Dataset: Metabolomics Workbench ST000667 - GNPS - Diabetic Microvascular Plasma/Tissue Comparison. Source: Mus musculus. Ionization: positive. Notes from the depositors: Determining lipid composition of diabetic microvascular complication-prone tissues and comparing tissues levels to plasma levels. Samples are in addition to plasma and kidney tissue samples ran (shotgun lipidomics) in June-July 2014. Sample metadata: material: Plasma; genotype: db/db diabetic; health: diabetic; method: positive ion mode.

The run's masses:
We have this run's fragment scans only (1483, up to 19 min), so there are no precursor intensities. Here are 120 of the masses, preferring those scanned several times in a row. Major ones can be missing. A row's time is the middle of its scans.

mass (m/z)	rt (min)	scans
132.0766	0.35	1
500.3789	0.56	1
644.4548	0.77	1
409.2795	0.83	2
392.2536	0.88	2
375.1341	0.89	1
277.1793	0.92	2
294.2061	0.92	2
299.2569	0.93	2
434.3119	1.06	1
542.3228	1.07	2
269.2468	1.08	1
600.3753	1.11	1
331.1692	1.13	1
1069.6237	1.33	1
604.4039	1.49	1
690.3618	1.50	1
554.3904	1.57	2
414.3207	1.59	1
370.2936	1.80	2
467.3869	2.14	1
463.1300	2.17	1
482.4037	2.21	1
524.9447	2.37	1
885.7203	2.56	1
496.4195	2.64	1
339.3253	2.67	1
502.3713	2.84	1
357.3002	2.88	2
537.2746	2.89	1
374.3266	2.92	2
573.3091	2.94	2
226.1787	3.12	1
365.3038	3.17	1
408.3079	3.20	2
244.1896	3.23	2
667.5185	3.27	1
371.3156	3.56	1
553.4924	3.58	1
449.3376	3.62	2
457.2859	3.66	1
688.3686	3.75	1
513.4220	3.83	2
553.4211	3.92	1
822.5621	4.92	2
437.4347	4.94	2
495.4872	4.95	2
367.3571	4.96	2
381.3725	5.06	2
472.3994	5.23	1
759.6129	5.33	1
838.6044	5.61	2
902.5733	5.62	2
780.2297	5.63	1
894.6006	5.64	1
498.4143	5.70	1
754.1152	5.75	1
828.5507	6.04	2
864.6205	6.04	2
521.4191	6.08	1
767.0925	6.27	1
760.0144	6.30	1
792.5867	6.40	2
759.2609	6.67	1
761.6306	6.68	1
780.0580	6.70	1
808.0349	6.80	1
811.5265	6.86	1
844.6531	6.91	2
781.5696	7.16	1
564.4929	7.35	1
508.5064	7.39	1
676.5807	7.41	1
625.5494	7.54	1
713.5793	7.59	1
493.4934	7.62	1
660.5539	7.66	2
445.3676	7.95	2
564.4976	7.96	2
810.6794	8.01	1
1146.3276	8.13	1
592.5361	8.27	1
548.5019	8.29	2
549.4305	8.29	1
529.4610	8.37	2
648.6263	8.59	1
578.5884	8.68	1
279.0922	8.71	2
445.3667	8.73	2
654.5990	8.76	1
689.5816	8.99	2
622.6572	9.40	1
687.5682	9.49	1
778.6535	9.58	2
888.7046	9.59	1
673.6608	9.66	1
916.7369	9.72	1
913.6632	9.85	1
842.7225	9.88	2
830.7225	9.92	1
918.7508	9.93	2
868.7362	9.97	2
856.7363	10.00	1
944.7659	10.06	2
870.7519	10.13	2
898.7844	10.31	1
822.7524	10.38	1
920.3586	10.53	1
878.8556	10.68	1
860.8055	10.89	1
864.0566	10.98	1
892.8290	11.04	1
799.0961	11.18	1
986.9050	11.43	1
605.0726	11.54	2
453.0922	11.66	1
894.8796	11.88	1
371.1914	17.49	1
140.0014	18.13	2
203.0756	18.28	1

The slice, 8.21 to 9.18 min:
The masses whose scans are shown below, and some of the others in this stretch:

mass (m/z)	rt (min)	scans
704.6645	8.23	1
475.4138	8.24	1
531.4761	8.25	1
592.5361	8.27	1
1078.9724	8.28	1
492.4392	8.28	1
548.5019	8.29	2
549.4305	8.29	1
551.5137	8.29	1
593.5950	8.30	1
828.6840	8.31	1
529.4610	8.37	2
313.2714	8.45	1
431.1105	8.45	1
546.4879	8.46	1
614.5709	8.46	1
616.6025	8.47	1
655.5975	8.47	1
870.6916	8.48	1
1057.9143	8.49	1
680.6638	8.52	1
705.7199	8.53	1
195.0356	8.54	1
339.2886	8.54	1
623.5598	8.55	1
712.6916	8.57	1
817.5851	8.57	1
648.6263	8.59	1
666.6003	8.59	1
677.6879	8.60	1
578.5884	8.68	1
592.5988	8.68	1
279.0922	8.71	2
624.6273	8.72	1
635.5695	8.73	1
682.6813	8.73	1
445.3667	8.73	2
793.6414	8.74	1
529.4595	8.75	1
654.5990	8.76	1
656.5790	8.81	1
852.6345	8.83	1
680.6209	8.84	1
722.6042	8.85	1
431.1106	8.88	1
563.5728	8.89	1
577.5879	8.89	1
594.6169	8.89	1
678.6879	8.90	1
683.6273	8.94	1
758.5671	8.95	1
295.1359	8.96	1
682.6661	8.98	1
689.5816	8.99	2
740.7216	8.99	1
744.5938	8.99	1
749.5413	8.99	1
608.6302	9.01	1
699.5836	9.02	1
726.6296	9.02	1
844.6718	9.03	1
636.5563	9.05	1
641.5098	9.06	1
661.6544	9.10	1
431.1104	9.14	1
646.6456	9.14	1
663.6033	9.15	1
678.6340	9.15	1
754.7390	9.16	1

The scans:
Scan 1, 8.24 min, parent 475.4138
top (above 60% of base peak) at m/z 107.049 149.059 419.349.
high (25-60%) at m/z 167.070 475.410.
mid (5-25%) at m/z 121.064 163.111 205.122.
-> Composition C31H55O3+; not identified further.
Annotated peaks: 475.410: C31H55O3+ precursor; 205.122: C13H17O2+; 167.070: C9H11O3+; 163.111: C11H15O+; 149.059: C9H9O2+; 121.064: C8H9O+; 107.049: C7H7O+

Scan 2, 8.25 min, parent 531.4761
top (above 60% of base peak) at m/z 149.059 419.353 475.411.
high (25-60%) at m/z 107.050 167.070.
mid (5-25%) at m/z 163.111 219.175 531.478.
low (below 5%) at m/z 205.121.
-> [M+H]+ of C35H62O3; probably Irganox 1076, CCCCCCCCCCCCCCCCCCOC(=O)CCc1cc(C(C)(C)C)c(O)c(C(C)(C)C)c1 or a near isomer. Class: Fatty Acyls.
Annotated peaks: 531.478: C35H63O3+ precursor; 419.353: C27H47O3+; 219.175: C15H23O+; 167.070: C9H11O3+; 163.111: C11H15O+; 149.059: C9H9O2+

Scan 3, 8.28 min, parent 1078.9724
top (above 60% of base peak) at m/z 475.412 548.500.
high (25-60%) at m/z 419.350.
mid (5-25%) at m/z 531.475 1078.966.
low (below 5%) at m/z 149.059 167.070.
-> Appears at about the same time as scan 2, and together they fit one molecule, C35H62O3, as [M+H]+ there and [2M+NH4]+ here. That would make the ion C70H128NO6+.

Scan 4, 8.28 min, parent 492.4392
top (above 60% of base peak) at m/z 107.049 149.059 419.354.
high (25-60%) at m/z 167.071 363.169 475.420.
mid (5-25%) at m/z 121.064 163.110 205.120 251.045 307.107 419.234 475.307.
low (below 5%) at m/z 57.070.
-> Tentatively octadecyl 3-(3-tert-butyl-4-hydroxyphenyl)propanoate, CCCCCCCCCCCCCCCCCCOC(=O)CCc1ccc(O)c(C(C)(C)C)c1 or a related isomer (C31H54O3, [M+NH4]+). Class: Fatty Acyls.
Annotated peaks: 419.354: C27H47O3+; 167.071: C9H11O3+; 149.059: C9H9O2+; 121.064: C8H9O+; 107.049: C7H7O+
Possible structures for C31H54O3 [M+NH4]+ (probability): 47% octadecyl 3-(3-tert-butyl-4-hydroxyphenyl)propanoate, CCCCCCCCCCCCCCCCCCOC(=O)CCc1ccc(O)c(C(C)(C)C)c1; 10% tetradecyl 3-(3,5-ditert-butyl-4-hydroxyphenyl)propanoate, CCCCCCCCCCCCCCOC(=O)CCc1cc(C(C)(C)C)c(O)c(C(C)(C)C)c1; 7% octadecan-2-yl 3-(3-tert-butyl-4-hydroxyphenyl)propanoate, CCCCCCCCCCCCCCCCC(C)OC(=O)CCc1ccc(O)c(C(C)(C)C)c1; 5% octadecyl 3-(2-tert-butyl-4-hydroxyphenyl)propanoate, CCCCCCCCCCCCCCCCCCOC(=O)CCc1ccc(O)cc1C(C)(C)C; 31% other

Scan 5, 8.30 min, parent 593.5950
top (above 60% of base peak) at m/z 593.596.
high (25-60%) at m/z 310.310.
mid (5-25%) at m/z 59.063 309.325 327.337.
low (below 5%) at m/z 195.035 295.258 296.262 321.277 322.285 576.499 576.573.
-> [M+H]+ of C38H76N2O2; probably CCCCCCCCCCCCCCCCCC(=O)NCCNC(=O)CCCCCCCCCCCCCCCCC or a near isomer. Class: Fatty Acyls.
Annotated peaks: 593.596: C38H77N2O2+ precursor; 576.573: C38H74NO2+; 327.337: C20H43N2O+; 321.277: C21H37O2+; 310.310: C20H40NO+; 309.325: C20H41N2+

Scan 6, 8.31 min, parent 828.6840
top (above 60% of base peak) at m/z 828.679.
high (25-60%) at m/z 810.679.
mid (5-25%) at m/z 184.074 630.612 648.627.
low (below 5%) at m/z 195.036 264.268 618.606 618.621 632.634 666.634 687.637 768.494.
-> Losses from the precursor: H2O to 810.679, C6H12O6 to 648.627. No formula scored well. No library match. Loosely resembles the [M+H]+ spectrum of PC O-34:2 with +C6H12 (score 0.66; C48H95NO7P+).

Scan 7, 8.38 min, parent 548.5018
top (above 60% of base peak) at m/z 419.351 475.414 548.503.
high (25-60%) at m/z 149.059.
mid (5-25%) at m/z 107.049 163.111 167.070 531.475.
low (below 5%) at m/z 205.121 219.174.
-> Elutes with scan 2, and the two masses fit one molecule, C35H62O3, as [M+H]+ there and [M+NH4]+ here. [M+NH4]+ of C35H62O3; probably Irganox 1076, CCCCCCCCCCCCCCCCCCOC(=O)CCc1cc(C(C)(C)C)c(O)c(C(C)(C)C)c1 or a near isomer.
Annotated peaks: 548.503: C35H66NO3+ precursor; 531.475: C35H63O3+; 475.414: C31H55O3+; 419.351: C27H47O3+; 219.174: C15H23O+; 167.070: C9H11O3+; 149.059: C9H9O2+; 107.049: C7H7O+

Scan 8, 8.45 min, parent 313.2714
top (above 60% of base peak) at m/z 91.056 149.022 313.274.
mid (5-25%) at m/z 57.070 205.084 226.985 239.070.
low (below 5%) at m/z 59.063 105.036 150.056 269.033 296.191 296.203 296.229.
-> Tentative composition C19H37O3+. Possibly formed in the source.

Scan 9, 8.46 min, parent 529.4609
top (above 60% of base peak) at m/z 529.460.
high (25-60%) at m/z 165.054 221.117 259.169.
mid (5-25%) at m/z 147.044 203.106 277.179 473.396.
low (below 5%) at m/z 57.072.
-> Tentatively CCCCCCCCCCCCCCCCCCOC(=O)C=Cc1cc(C(C)(C)C)c(O)c(C(C)(C)C)c1 or a related isomer (C35H60O3, [M+H]+).
Annotated peaks: 529.460: C35H61O3+ precursor; 473.396: C31H53O3+; 277.179: C17H25O3+; 259.169: C17H23O2+; 221.117: C13H17O3+; 203.106: C13H15O2+; 165.054: C9H9O3+; 147.044: C9H7O2+

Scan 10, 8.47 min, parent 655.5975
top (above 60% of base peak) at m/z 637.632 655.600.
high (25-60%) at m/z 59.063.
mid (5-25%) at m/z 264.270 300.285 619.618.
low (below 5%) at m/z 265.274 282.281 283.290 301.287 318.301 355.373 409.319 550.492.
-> Composition C42H80NaO3+; not identified further. Another ion of the same compound would help confirm this.

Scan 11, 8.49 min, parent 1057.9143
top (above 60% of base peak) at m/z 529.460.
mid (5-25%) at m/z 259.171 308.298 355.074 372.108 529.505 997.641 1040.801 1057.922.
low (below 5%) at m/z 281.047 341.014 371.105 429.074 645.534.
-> Tentative composition C70H121O6+. Another ion of the same compound would help confirm this.

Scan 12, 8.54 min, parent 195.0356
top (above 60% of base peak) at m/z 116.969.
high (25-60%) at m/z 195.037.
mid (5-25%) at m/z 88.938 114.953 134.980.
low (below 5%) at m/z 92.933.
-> Reads as inorganic or metal-containing ion.

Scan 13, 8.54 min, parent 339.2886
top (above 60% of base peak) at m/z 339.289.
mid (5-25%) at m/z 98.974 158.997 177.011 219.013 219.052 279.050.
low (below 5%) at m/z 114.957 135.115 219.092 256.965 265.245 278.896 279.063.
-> Tentative composition C21H39O3+.

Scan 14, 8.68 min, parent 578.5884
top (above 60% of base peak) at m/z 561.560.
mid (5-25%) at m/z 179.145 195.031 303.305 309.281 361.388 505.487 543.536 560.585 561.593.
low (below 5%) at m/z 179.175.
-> Ranked ion formulas (unconfirmed): C38H76NO2+ 0.63. Assuming C38H76NO2+: peaks explained: 561.560 C38H73O2+, 309.281 C20H37O2+, 303.305 C22H39+. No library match.

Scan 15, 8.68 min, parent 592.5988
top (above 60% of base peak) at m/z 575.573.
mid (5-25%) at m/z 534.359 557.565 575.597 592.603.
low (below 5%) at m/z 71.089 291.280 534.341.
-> Losses from the precursor: NH3 to 575.573, H2O + NH3 to 557.565. Ranked ion formulas (unconfirmed): C39H78NO2+ 0.82. Assuming C39H78NO2+: fragment formulas: 575.573 C39H75O2+, 557.565 C39H73O+. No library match.

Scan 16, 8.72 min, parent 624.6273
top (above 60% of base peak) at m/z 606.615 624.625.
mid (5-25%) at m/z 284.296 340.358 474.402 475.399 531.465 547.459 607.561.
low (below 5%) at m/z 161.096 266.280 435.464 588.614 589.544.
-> Likely the lipid Cer 40:0;O2 (C40H81NO3, [M+H]+).
Annotated peaks: 624.625: C40H82NO3+ precursor; 606.615: C40H80NO2+; 340.358: C22H46NO+; 284.296: C18H38NO+

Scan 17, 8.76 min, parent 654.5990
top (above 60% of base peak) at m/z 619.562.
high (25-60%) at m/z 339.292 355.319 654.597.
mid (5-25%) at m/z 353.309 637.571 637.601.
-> Composition C40H80NO5+; not identified further.

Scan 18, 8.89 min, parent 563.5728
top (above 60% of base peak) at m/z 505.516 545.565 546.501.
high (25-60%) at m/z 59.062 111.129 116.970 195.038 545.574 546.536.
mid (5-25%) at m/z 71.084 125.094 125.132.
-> Losses from the precursor: H2O to 545.565. By mass alone: 125.132 C9H17+. No formula scored well. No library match.

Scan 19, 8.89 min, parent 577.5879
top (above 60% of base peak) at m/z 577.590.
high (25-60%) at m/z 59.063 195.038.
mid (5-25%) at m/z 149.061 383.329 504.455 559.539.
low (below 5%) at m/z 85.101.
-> Tentative composition C39H77O2+. Another ion of the same compound would help confirm this.

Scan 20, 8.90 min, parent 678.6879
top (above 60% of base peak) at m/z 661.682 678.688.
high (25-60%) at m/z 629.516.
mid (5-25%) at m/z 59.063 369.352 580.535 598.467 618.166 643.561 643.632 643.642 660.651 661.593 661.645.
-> No formula scored well. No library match.

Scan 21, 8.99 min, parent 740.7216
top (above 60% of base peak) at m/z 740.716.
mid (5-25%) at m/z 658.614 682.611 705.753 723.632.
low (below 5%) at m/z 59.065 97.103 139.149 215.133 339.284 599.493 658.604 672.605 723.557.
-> By mass alone: 139.149 C10H19+. No formula scored well. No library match.

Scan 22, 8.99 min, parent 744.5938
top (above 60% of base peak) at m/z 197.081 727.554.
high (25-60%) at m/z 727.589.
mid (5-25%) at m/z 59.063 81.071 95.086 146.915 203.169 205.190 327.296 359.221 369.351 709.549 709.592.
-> By mass alone: 95.086 C7H11+, 81.071 C6H9+. No formula scored well. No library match.

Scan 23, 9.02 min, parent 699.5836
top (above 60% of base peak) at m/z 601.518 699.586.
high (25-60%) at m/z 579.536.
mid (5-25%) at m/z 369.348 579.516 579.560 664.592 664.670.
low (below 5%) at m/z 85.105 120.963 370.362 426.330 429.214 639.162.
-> Tentative composition C43H80NaO5+.
Annotated peaks: 699.586: C43H80NaO5+ precursor; 579.516: C40H67O2+

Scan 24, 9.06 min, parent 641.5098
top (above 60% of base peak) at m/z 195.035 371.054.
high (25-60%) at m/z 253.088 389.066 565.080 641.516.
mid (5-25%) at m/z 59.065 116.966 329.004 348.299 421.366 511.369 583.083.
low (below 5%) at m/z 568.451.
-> Tentative composition C39H70NaO5+. Another ion of the same compound would help confirm this. Much of the strong signal is not assigned to this ion.

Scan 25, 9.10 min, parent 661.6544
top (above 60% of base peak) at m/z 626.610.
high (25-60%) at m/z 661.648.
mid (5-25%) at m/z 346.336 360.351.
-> Reads as inorganic or metal-containing ion.

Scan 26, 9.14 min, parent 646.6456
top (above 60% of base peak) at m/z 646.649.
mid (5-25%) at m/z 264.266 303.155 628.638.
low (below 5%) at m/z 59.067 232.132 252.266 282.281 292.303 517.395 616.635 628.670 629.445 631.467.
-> Fragments are those of a ceramide. Mass fits Cer 18:1;O2/25:0, C43H85NO3, as [M+H-H2O]+.
Annotated peaks: 646.649: C43H84NO2+ precursor; 628.638: C43H82NO+; 282.281: C18H36NO+

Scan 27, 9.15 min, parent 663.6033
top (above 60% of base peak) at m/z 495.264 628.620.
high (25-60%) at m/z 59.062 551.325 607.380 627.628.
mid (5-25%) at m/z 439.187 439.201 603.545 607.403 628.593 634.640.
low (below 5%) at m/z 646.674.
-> Tentative composition C41H79N2O4+. Another ion of the same compound would help confirm this.

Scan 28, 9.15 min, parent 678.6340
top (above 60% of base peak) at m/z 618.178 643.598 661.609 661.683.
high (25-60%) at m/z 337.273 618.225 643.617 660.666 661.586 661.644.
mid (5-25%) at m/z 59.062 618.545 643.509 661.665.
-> Losses from the precursor: NH3 to 661.609, H2O + NH3 to 643.598. No formula scored well. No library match.

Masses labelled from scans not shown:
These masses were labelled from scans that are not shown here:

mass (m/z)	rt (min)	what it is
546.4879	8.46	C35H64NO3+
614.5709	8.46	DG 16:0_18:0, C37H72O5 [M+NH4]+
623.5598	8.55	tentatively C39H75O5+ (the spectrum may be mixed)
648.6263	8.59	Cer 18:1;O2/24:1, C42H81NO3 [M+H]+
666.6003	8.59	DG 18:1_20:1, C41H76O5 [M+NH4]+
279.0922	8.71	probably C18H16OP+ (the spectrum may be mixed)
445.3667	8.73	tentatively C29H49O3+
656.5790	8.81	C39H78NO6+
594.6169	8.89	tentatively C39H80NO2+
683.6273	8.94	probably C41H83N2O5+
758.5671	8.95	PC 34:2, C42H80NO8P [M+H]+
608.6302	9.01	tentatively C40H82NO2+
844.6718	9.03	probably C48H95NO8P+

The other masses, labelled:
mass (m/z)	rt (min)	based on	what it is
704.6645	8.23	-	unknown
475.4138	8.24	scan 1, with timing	probably [M+H]+ of the molecule that gives 492.4392 (C31H54O3), usually a lab contaminant
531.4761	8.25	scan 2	likely Irganox 1076 or an isomer, C35H62O3 [M+H]+, usually a lab contaminant
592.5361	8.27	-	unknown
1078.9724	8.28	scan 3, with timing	probably [2M+NH4]+ of the molecule that gives 531.4761 (likely Irganox 1076 or an isomer), usually a lab contaminant
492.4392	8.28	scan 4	tentatively octadecyl 3-(3-tert-butyl-4-hydroxyphenyl)propanoate or an isomer, C31H54O3 [M+NH4]+, usually a lab contaminant
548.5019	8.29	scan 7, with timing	probably [M+NH4]+ of the molecule that gives 531.4761 (likely Irganox 1076 or an isomer), usually a lab contaminant
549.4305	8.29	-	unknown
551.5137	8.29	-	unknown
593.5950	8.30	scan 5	likely CCCCCCCCCCCCCCCCCC(=O)NCCNC(=O)CCCCCCCCCCCCCCCCC or an isomer, C38H76N2O2 [M+H]+, usually a lab contaminant
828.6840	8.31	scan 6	unknown
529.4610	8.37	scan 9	tentatively CCCCCCCCCCCCCCCCCCOC(=O)C=Cc1cc(C(C)(C)C)c(O)c(C(C)(C)C)c1 or an isomer, C35H60O3 [M+H]+, usually a lab contaminant
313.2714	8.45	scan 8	tentatively C19H37O3+
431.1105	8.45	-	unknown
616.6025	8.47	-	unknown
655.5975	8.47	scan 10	probably C42H80NaO3+
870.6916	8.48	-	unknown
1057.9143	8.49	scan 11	tentatively C70H121O6+
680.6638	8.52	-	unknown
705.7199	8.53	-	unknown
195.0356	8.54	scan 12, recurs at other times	probably an inorganic or metal-containing ion (perhaps background, or a peak's tail)
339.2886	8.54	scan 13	tentatively C21H39O3+
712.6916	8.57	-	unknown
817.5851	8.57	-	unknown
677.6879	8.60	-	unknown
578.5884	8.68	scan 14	unknown
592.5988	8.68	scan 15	unknown
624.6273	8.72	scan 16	likely Cer 40:0;O2, C40H81NO3 [M+H]+
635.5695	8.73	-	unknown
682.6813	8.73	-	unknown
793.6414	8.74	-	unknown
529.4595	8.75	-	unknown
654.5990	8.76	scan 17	probably C40H80NO5+
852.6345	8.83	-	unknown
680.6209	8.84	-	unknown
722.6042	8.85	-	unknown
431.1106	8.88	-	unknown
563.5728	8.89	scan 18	unknown
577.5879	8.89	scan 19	tentatively C39H77O2+
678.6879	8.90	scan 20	unknown
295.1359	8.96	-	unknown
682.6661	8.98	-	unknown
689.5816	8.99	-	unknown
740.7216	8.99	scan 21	unknown
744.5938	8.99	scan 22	unknown
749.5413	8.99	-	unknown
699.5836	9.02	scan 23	tentatively C43H80NaO5+
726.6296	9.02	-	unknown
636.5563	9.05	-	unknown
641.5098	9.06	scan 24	tentatively C39H70NaO5+ (the spectrum may be mixed)
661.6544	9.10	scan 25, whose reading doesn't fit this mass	unknown
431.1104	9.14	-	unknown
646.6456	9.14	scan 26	Cer 18:1;O2/25:0, C43H85NO3 [M+H-H2O]+
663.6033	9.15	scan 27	tentatively C41H79N2O4+
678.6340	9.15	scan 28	unknown
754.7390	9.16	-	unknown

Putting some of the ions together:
- At 8.25 min, 3 masses probably come from one molecule, likely Irganox 1076 or an isomer (C35H62O3), usually a lab contaminant: 531.4761 [M+H]+, 548.5019 [M+NH4]+ and 1078.9724 [2M+NH4]+.
- At 8.28 min, 2 masses probably come from one molecule, tentatively octadecyl 3-(3-tert-butyl-4-hydroxyphenyl)propanoate or an isomer (C31H54O3), usually a lab contaminant: 492.4392 [M+NH4]+ and 475.4138 [M+H]+.